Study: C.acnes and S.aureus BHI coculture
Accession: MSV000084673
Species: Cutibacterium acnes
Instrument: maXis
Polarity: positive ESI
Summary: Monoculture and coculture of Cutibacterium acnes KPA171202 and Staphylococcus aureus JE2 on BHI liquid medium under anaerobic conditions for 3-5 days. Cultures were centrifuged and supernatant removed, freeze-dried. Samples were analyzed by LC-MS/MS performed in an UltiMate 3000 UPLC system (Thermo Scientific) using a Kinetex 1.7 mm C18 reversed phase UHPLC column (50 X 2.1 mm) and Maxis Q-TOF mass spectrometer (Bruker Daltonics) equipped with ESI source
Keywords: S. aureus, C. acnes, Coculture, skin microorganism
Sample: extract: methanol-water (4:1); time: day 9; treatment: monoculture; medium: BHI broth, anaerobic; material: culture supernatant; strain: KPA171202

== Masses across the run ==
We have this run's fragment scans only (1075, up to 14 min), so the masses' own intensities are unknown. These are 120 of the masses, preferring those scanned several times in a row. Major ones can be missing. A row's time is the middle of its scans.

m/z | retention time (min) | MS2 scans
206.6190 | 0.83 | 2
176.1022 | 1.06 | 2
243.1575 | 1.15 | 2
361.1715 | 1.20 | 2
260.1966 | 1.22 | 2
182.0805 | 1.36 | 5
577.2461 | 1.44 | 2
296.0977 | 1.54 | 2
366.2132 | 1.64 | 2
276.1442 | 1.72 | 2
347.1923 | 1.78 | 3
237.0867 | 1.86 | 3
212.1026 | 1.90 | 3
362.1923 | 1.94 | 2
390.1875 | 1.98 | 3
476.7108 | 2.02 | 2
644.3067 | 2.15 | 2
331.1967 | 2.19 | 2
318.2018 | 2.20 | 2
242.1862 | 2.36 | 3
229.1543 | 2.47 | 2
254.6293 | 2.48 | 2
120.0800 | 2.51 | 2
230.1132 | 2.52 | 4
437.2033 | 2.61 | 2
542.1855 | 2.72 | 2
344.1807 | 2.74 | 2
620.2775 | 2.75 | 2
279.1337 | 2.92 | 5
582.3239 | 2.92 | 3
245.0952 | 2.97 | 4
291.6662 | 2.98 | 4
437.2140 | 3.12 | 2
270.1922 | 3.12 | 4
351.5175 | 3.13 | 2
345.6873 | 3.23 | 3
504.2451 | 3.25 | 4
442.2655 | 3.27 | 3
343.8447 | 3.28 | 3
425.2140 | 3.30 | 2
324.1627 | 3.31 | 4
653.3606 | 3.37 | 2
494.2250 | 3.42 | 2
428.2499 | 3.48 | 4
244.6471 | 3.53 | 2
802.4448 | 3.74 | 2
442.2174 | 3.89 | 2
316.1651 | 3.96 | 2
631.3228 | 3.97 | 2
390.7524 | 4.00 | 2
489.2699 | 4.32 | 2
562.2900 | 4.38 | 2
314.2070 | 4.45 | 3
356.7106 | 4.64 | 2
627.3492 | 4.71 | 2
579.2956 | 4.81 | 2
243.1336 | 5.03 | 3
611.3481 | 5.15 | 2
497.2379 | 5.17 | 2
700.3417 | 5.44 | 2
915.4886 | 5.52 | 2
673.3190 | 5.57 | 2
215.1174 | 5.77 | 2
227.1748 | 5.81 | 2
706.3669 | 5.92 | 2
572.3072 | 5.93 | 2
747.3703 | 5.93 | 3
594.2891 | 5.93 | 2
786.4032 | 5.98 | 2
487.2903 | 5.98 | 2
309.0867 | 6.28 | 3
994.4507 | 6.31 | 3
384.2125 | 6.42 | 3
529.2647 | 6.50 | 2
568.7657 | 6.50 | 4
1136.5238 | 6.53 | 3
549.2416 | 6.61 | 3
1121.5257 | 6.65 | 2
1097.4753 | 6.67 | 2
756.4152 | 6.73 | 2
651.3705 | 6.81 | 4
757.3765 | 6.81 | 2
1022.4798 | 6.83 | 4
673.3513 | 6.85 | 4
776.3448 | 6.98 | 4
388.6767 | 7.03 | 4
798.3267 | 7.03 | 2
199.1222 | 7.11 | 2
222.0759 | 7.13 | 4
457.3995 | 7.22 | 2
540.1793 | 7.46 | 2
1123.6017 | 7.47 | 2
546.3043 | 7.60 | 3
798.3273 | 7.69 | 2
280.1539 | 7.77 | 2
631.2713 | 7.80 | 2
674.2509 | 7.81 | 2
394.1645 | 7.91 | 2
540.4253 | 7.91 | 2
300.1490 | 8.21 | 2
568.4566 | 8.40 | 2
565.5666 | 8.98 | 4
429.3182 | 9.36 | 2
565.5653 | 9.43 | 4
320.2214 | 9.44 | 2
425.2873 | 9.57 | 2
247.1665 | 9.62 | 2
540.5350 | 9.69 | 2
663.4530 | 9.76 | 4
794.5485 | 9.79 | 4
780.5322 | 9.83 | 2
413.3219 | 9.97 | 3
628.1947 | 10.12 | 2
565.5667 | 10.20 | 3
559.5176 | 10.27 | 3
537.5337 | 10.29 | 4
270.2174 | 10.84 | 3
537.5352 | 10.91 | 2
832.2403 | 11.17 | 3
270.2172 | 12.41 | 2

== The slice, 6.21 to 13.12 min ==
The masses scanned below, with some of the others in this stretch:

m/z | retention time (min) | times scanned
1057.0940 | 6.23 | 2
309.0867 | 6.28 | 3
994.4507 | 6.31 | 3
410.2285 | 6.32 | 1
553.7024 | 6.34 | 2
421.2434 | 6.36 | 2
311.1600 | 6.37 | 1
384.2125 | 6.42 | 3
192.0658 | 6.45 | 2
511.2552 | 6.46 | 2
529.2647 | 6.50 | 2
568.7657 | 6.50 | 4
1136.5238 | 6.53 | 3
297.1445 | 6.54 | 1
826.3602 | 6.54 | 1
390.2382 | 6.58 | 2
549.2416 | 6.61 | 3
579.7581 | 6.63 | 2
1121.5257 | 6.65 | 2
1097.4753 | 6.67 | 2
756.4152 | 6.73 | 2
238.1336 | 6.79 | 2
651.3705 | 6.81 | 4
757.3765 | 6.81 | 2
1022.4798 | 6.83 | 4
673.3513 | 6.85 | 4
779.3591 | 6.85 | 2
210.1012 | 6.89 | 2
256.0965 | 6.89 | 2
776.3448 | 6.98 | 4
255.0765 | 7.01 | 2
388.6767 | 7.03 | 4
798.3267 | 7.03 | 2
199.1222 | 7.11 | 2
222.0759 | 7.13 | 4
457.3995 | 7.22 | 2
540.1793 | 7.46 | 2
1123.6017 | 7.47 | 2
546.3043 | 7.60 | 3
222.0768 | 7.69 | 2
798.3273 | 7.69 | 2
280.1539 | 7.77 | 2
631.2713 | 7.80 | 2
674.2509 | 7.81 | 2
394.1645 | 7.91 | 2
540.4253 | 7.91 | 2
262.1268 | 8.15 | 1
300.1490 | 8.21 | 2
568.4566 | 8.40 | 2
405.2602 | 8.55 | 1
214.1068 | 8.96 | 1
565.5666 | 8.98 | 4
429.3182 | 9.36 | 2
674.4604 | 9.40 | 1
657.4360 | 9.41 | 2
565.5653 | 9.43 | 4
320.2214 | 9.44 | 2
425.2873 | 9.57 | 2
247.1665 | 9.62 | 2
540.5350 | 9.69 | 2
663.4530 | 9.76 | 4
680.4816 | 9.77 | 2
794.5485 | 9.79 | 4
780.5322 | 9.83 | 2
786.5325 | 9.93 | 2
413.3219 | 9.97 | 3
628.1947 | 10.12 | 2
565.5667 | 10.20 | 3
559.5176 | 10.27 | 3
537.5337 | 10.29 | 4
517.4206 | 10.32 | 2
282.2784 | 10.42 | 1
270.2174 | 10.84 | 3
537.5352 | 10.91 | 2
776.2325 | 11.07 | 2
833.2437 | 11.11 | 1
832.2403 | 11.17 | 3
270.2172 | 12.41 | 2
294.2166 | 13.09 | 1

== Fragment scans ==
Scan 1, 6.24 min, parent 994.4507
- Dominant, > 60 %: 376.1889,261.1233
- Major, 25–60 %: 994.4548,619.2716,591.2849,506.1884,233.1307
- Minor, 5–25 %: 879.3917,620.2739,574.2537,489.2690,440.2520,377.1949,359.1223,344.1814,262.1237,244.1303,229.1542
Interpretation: Ion formula probably C47H64N9O15+.
Assigned peaks:
- 994.4548 precursor
- 879.3917 C38H57N9O15+•
- 344.1814 C16H22N7O2+
- 233.1307 C18H17+
- 229.1542 C11H21N2O3+

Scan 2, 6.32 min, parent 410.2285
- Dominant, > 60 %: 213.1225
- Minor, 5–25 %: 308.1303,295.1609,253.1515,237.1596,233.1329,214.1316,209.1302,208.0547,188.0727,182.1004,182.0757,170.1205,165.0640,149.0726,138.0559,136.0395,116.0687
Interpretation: Likely formula C20H31N3O6 ([M+H]+, ion C20H32N3O6+). Class: Carboxylic acids and derivatives.
Assigned peaks:
- 213.1225 C10H17N2O3+
- 208.0547 C5H10N3O6+
- 182.1004 C6H16NO5+
- 182.0757 C4H12N3O5+
- 165.0640 C8H9N2O2+
- 136.0395 C7H6NO2+
Ranked candidates for C20H31N3O6 [M+H]+:
- CC(C)(C)OC(=O)N1CCCC1C(=O)N1CCCC1C(=O)N1CCCC1C(=O)O: 0.47
- COC(=O)CN1CCC2(CCCN2C(=O)C2CCCN2C(=O)OC(C)(C)C)C1=O: 0.03
- none of these: 0.50

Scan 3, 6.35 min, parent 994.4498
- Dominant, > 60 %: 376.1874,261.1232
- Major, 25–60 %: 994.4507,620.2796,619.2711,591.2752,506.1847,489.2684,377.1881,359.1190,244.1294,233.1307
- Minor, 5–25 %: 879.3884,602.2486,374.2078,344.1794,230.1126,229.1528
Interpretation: Ion formula probably C47H64N9O15+.
Assigned peaks:
- 994.4507 precursor
- 344.1794 C15H26N3O6+
- 244.1294 C11H14N7+
- 233.1307 C18H17+
- 229.1528 C11H21N2O3+

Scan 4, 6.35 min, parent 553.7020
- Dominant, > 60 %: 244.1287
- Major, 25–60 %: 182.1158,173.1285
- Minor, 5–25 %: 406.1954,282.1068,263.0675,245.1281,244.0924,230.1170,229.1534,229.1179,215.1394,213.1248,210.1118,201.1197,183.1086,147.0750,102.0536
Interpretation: Low-mass fragments fit 147.0750 C5H11N2O3+.

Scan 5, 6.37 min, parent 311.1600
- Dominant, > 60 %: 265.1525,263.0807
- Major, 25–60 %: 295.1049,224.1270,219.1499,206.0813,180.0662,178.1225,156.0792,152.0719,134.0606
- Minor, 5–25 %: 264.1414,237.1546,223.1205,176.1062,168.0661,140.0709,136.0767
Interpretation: Mass differences fit CH2O2 to 265.1525.

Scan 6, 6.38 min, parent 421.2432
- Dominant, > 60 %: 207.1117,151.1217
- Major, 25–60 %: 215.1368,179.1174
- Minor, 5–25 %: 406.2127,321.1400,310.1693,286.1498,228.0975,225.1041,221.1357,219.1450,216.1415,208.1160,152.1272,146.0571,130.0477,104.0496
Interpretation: Likely formula C21H32N4O5 ([M+H]+, ion C21H33N4O5+). Class: Carboxylic acids and derivatives.
Assigned peaks:
- 228.0975 C9H14N3O4+
- 207.1117 C11H15N2O2+
- 179.1174 C10H15N2O+
- 151.1217 C9H15N2+
- 104.0496 C7H6N+

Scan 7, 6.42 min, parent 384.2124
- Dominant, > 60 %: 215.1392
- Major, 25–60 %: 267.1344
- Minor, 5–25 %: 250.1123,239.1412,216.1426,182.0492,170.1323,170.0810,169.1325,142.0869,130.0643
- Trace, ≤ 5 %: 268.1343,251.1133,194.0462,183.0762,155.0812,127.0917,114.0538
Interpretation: Ion formula probably C18H30N3O6+. A better scan would help confirm this.

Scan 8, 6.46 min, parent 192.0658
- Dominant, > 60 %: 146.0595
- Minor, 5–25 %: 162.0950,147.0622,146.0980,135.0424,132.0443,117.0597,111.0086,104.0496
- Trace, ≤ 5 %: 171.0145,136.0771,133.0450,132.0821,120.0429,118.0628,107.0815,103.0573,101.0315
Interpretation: Likely formula C10H9NO3 ([M+H]+, ion C10H10NO3+). A better scan would help confirm this.
Assigned peaks:
- 146.0595 C9H8NO+
- 135.0424 C8H7O2+
- 132.0443 C8H6NO+
- 120.0429 C7H6NO+
- 104.0496 C7H6N+
Ranked candidates for C10H9NO3 [M+H]+:
- (2-oxo-2,3-dihydro-1H-indol-3-yl)acetic acid, O=C(O)CC1C(O)=Nc2ccccc21: 0.31
- none of these: 0.69

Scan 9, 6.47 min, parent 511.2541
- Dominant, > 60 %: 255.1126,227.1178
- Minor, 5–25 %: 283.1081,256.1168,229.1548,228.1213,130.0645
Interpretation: Likely formula C27H34N4O6 ([M+H]+, ion C27H35N4O6+).

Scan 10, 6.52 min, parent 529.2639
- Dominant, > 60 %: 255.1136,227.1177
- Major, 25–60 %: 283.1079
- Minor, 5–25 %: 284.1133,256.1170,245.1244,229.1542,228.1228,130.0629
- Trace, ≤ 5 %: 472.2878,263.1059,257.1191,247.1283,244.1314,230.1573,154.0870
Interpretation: Ion formula probably C27H37N4O7+. This ion alone may not settle the call.
Assigned peaks:
- 283.1079 C19H13N3+•
- 229.1542 C11H21N2O3+
- 227.1177 C14H15N2O+

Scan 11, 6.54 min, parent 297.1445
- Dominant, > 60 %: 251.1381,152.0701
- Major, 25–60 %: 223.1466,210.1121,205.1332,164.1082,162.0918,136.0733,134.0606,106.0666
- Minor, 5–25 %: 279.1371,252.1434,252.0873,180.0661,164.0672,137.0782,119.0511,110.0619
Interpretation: Mass differences fit CH2O2 to 251.1381. Low-mass fragments fit 152.0701 C8H10NO2+.

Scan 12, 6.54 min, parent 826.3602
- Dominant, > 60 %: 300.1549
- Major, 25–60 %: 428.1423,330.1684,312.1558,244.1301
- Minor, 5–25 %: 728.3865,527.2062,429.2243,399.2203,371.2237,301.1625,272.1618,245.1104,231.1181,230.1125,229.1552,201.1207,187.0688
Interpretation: Not annotated.

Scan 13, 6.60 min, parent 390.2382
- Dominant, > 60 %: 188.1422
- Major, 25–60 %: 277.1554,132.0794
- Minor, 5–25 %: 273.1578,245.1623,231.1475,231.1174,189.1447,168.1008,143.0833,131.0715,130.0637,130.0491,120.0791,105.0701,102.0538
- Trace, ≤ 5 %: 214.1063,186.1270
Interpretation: Ion formula probably C21H32N3O4+.
Assigned peaks:
- 277.1554 C18H19N3+•
- 273.1578 C16H21N2O2+
- 231.1475 C14H19N2O+
- 214.1063 C10H16NO4+
- 188.1422 C13H18N+
- 186.1270 C13H16N+
- 168.1008 C9H14NO2+
- 132.0794 C9H10N+
- 130.0637 C9H8N+
- 130.0491 C5H8NO3+
- 105.0701 C8H9+
- 102.0538 C4H8NO2+

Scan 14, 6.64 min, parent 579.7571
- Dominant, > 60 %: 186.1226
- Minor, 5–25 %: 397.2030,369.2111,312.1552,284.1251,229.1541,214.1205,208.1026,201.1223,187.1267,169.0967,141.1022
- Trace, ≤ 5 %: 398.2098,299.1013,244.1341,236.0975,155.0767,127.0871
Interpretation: Low-mass fragments fit 169.0967 C8H13N2O2+, 141.1022 C7H13N2O+.

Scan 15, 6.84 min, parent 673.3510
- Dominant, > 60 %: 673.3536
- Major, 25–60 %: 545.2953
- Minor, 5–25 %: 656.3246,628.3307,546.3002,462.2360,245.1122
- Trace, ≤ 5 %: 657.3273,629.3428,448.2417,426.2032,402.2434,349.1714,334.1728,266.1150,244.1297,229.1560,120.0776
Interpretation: Likely formula C31H50N6O9 ([M+Na]+, ion C31H50N6NaO9+).
Assigned peaks:
- 673.3536 precursor
- 656.3246 C31H47N5NaO9+
- 628.3307 C30H47N5NaO8+
- 545.2953 C28H41N4O7+
- 426.2032 C28H28NO3+
- 334.1728 C15H25N3NaO4+
- 244.1297 C13H19NNaO2+
- 120.0776 C6H11NNa+

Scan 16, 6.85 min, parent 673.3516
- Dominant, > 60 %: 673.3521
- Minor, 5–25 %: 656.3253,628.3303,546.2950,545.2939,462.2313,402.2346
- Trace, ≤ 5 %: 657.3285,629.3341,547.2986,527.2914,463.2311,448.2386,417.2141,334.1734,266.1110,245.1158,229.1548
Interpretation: Likely formula C31H50N6O9 ([M+Na]+, ion C31H50N6NaO9+).
Assigned peaks:
- 673.3521 precursor
- 656.3253 C31H47N5NaO9+
- 628.3303 C30H47N5NaO8+
- 417.2141 C24H30N2NaO3+
- 402.2346 C20H33N3NaO4+
- 245.1158 C15H17O3+
- 229.1548 C14H22NaO+

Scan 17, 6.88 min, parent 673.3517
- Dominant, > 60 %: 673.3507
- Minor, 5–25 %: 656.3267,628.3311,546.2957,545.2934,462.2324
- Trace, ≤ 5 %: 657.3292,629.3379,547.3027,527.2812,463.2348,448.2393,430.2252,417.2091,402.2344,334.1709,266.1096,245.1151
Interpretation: Likely formula C31H50N6O9 ([M+Na]+, ion C31H50N6NaO9+).
Assigned peaks:
- 673.3507 precursor
- 629.3379 C30H48N5NaO8+•
- 628.3311 C30H47N5NaO8+
- 547.3027 C21H44N6NaO9+
- 430.2252 C16H33N5NaO7+
- 402.2344 C20H33N3NaO4+
- 266.1096 C10H17N3NaO4+
- 245.1151 C15H17O3+

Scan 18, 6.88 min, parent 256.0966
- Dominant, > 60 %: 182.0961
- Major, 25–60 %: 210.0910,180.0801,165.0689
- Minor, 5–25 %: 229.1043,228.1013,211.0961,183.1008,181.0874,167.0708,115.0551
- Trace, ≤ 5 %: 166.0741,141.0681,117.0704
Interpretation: [M+H]+ of C15H13NO3; best candidate, uncertain: O=Cc1ccc2n1C(Cc1ccccc1)C(=O)OC2.
Assigned peaks:
- 228.1013 C14H14NO2+
- 210.0910 C14H12NO+
- 182.0961 C13H12N+
- 180.0801 C13H10N+
- 165.0689 C13H9+
- 141.0681 C11H9+
Ranked candidates for C15H13NO3 [M+H]+:
- O=Cc1ccc2n1C(Cc1ccccc1)C(=O)OC2: 0.62
- O=C(O)Cc1cc2c([nH]1)C(=O)c1ccccc1CC2: 0.04
- none of these: 0.34

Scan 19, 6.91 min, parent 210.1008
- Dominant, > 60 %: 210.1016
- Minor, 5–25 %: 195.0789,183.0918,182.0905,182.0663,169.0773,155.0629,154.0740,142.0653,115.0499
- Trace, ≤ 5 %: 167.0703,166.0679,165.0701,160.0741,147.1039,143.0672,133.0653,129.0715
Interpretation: Unknown.

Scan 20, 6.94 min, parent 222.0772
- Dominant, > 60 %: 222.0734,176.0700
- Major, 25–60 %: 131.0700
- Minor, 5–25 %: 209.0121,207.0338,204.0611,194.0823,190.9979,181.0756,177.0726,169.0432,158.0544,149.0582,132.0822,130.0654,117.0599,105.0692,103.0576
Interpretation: Mass differences fit CO to 194.0823, CH2O2 to 176.0700. Low-mass fragments fit 131.0700 C6H11O3+, 105.0692 C8H9+.

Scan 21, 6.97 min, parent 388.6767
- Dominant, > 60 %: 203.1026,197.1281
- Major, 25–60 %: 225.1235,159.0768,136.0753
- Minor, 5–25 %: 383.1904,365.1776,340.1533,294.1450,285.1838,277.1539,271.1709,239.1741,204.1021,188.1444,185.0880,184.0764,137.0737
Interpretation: Low-mass fragments fit 136.0753 C8H10NO+. Possible markers: 136.0753 (tyrosine immonium).

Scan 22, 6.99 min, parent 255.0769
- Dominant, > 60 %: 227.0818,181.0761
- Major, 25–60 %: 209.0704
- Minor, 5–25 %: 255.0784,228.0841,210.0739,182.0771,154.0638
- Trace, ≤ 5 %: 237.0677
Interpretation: Mass differences fit CO to 227.0818, CH2O2 to 209.0704, C2H2O3 to 181.0761.

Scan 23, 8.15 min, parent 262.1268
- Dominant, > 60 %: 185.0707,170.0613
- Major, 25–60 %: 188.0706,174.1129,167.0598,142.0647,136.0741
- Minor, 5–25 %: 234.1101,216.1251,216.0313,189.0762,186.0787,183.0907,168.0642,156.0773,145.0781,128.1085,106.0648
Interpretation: Low-mass fragments fit 142.0647 C10H8N+, 106.0648 C7H8N+.

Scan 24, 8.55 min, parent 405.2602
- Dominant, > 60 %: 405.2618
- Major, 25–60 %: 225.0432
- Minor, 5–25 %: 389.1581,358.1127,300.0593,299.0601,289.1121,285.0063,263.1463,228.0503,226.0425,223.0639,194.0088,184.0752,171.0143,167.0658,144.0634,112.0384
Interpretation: Low-mass fragments fit 112.0384 C5H6NO2+.

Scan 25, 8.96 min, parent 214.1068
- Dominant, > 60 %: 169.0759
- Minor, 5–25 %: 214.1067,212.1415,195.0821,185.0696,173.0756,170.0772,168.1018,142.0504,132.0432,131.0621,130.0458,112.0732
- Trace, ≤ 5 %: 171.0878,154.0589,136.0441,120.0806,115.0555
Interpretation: Mass differences fit CH2O2 to 168.1018. Low-mass fragments fit 168.1018 C9H14NO2+.

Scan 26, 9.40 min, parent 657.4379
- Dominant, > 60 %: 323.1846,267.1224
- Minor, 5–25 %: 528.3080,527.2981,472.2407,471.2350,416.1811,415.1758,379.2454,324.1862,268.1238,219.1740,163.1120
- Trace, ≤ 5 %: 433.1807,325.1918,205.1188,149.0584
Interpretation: [M+H]+ of C39H60O8; best candidate, uncertain: CC(C)(C)c1cc(CCC(=O)OCC(CO)(CO)COC(=O)CCc2cc(C(C)(C)C)c(O)c(C(C)(C)C)c2)cc(C(C)(C)C)c1O. Class: Benzene and substituted derivatives.
Assigned peaks:
- 527.2981 C31H43O7+
- 471.2350 C27H35O7+
- 379.2454 C22H35O5+
- 323.1846 C18H27O5+
- 267.1224 C14H19O5+
- 219.1740 C15H23O+
- 149.0584 C9H9O2+
Ranked candidates for C39H60O8 [M+H]+:
- CC(C)(C)c1cc(CCC(=O)OCC(CO)(CO)COC(=O)CCc2cc(C(C)(C)C)c(O)c(C(C)(C)C)c2)cc(C(C)(C)C)c1O: 0.64
- CC(C)(C)c1cc(CCC(=O)OCC(C)(COC(=O)CCc2cc(C(C)(C)C)c(O)c(C(C)(C)C)c2)C(O)O)cc(C(C)(C)C)c1O: 0.07
- none of these: 0.29

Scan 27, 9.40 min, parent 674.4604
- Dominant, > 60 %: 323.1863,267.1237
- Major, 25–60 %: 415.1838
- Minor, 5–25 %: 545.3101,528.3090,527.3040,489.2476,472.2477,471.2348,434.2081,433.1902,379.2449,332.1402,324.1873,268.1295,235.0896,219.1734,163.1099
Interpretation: Appears at about the same time as scan 26, and the two masses fit one molecule, C39H60O8, as [M+H]+ there and [M+NH4]+ here. So this ion is probably C39H64NO8+.
Assigned peaks:
- 545.3101 C31H45O8+
- 489.2476 C27H37O8+
- 379.2449 C22H35O5+
- 332.1402 C25H18N+
- 323.1863 C21H25NO2+•
- 267.1237 C17H17NO2+•
- 219.1734 C15H23O+
- 163.1099 C11H15O+

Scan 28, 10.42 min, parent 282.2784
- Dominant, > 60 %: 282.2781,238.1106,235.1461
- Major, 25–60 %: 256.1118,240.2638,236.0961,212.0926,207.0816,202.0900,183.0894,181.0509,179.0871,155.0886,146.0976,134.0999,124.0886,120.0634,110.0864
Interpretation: Ion formula probably C18H36NO+. Much of the strong signal is not assigned to this ion.

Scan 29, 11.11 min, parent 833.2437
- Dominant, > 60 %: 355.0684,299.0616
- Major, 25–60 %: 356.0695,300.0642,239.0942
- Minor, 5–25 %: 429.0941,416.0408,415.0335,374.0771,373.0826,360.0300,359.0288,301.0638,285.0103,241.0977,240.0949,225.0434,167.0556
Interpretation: Reads as siloxane background ion.

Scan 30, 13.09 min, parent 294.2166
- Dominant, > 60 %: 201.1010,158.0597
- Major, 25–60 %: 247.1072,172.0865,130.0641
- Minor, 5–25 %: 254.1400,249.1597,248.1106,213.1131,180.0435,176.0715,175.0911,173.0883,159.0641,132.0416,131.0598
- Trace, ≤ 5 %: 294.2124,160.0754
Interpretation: Low-mass fragments fit 130.0641 C9H8N+. Possible markers: 130.0641 (indole methylene).

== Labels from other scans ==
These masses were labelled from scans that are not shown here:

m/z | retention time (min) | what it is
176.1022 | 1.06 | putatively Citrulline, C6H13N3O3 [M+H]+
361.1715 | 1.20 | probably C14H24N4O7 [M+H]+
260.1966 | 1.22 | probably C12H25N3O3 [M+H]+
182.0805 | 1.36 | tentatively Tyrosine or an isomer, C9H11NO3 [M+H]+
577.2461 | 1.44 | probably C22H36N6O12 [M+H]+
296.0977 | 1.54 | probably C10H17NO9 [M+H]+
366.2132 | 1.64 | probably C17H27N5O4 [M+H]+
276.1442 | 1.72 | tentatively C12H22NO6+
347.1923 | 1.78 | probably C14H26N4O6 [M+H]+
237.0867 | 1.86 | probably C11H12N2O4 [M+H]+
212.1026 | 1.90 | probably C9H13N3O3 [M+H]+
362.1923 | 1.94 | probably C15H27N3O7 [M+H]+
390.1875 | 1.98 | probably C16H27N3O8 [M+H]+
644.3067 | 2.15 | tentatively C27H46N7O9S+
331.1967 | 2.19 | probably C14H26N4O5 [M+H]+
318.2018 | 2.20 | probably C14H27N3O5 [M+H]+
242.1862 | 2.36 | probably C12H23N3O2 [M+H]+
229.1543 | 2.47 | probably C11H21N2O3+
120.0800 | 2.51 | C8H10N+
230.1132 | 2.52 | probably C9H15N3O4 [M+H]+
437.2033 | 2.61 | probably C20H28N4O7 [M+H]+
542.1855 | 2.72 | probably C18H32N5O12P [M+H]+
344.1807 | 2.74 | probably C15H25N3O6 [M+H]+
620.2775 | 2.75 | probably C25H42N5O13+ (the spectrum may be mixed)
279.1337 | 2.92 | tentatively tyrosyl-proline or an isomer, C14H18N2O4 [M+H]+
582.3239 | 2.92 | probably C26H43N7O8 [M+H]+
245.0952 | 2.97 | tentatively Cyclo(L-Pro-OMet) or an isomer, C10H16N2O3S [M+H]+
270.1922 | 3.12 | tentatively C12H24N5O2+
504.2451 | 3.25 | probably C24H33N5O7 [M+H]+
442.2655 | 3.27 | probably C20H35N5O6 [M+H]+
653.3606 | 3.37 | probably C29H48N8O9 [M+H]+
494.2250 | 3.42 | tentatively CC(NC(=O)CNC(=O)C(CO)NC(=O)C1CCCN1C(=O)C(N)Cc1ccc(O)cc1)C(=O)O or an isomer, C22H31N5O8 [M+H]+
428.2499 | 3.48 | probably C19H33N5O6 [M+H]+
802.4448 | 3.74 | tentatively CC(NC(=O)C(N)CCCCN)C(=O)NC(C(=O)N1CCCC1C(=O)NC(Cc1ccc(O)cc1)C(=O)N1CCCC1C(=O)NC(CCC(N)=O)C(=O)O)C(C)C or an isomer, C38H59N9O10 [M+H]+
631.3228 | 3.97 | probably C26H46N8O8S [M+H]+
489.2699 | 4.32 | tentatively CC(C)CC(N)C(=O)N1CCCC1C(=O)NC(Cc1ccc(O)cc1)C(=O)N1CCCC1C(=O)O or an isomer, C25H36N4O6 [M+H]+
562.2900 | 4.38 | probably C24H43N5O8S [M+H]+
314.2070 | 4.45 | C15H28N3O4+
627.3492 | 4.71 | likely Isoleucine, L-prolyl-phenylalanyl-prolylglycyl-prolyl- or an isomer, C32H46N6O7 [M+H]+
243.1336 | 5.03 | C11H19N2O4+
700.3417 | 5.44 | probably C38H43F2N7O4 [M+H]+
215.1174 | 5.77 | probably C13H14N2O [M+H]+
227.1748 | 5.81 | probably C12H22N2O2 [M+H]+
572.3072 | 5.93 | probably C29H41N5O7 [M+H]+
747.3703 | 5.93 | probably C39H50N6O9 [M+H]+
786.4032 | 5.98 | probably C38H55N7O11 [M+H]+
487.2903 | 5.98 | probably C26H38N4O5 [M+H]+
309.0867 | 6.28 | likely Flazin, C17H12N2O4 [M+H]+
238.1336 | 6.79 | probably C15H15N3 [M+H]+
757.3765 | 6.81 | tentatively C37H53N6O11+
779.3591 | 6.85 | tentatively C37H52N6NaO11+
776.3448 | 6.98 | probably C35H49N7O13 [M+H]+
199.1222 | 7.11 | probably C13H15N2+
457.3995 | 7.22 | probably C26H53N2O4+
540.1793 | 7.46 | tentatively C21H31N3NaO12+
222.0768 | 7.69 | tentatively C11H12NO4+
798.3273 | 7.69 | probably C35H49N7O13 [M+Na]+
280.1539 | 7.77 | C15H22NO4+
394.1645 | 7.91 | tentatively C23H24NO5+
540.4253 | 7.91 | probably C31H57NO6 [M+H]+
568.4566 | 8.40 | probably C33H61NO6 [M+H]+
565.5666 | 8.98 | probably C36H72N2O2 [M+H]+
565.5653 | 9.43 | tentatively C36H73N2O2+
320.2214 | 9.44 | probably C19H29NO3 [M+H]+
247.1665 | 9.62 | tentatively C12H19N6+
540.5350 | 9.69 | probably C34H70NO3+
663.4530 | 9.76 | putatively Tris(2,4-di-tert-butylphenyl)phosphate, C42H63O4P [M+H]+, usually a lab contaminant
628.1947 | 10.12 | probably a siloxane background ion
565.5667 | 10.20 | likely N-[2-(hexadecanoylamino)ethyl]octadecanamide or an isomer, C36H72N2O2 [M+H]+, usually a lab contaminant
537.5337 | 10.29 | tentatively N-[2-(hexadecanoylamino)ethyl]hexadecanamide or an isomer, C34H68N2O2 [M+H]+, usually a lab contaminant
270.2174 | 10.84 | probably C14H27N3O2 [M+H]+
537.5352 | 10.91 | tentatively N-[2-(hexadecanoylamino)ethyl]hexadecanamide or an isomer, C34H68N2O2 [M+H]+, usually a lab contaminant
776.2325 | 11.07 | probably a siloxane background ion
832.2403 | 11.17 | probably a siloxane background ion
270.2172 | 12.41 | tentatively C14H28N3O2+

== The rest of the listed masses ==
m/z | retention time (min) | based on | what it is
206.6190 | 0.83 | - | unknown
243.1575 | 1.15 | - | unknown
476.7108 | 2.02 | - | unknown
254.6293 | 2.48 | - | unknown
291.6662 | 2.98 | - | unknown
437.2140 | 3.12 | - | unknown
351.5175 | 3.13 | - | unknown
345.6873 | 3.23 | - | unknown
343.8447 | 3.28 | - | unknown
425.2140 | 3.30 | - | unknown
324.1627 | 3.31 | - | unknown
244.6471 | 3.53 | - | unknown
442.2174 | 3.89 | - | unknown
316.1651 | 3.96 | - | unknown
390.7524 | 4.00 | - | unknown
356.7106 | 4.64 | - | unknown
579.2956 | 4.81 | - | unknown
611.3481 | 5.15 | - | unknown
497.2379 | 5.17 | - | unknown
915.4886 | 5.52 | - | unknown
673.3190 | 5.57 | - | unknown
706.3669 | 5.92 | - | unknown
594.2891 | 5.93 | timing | probably [M+Na]+ of the molecule that gives 572.3072 (C29H41N5O7)
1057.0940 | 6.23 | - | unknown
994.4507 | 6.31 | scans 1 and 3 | tentatively C47H64N9O15+
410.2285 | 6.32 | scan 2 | probably C20H31N3O6 [M+H]+
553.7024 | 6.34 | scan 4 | unknown
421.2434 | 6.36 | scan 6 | probably C21H32N4O5 [M+H]+
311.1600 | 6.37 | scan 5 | unknown
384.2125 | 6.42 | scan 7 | tentatively C18H30N3O6+
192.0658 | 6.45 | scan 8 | probably C10H9NO3 [M+H]+
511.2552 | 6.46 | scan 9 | probably C27H34N4O6 [M+H]+
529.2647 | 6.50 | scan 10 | tentatively C27H37N4O7+
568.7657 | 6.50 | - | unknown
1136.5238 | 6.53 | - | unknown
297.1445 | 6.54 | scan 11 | unknown
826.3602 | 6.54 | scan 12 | unknown
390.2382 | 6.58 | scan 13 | tentatively C21H32N3O4+
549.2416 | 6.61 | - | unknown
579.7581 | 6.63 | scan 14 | unknown
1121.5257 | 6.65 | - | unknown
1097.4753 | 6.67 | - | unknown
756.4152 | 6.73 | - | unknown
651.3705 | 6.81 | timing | probably [M+H]+ of the molecule that gives 673.3513 (C31H50N6O9)
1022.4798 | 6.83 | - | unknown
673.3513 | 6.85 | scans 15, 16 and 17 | probably C31H50N6O9 [M+Na]+
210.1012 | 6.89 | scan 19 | unknown
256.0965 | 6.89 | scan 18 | tentatively O=Cc1ccc2n1C(Cc1ccccc1)C(=O)OC2, C15H13NO3 [M+H]+
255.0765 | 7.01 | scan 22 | unknown
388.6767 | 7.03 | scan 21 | unknown
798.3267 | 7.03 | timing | probably [M+Na]+ of the molecule that gives 776.3448 (C35H49N7O13)
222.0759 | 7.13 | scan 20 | unknown
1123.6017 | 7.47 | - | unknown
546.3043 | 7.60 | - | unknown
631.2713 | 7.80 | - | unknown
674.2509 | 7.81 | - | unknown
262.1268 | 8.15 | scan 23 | unknown
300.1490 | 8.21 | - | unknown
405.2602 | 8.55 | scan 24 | unknown
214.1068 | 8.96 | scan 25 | unknown
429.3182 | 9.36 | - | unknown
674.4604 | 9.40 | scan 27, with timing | probably [M+NH4]+ of the molecule that gives 657.4360 (C39H60O8), usually a lab contaminant
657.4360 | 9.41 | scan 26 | tentatively CC(C)(C)c1cc(CCC(=O)OCC(CO)(CO)COC(=O)CCc2cc(C(C)(C)C)c(O)c(C(C)(C)C)c2)cc(C(C)(C)C)c1O, C39H60O8 [M+H]+, usually a lab contaminant
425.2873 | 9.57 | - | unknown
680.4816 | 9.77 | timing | probably [M+NH4]+ of the molecule that gives 663.4530 (putatively Tris(2,4-di-tert-butylphenyl)phosphate), usually a lab contaminant
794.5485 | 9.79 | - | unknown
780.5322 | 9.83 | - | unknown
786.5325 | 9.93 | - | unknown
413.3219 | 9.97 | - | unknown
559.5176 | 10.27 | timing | probably [M+Na]+ of the molecule that gives 537.5337 (tentatively N-[2-(hexadecanoylamino)ethyl]hexadecanamide or an isomer), usually a lab contaminant
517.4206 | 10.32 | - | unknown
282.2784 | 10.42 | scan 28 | tentatively C18H36NO+ (the spectrum may be mixed)
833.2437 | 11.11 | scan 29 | probably a siloxane background ion
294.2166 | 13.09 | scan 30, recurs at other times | unknown (perhaps background, or a peak's tail)

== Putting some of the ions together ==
- At 5.93 min, 2 masses probably come from one molecule, C29H41N5O7: 572.3072 [M+H]+ and 594.2891 [M+Na]+.
- At 6.85 min, 2 masses probably come from one molecule, C31H50N6O9: 673.3513 [M+Na]+ and 651.3705 [M+H]+.
- At 6.98 min, 2 masses probably come from one molecule, C35H49N7O13: 776.3448 [M+H]+ and 798.3267 [M+Na]+.
- At 9.41 min, 2 masses probably come from one molecule, tentatively CC(C)(C)c1cc(CCC(=O)OCC(CO)(CO)COC(=O)CCc2cc(C(C)(C)C)c(O)c(C(C)(C)C)c2)cc(C(C)(C)C)c1O (C39H60O8), usually a lab contaminant: 657.4360 [M+H]+ and 674.4604 [M+NH4]+.
- At 9.76 min, 2 masses probably come from one molecule, putatively Tris(2,4-di-tert-butylphenyl)phosphate (C42H63O4P), usually a lab contaminant: 663.4530 [M+H]+ and 680.4816 [M+NH4]+.
- At 10.29 min, 2 masses probably come from one molecule, tentatively N-[2-(hexadecanoylamino)ethyl]hexadecanamide or an isomer (C34H68N2O2), usually a lab contaminant: 537.5337 [M+H]+ and 559.5176 [M+Na]+.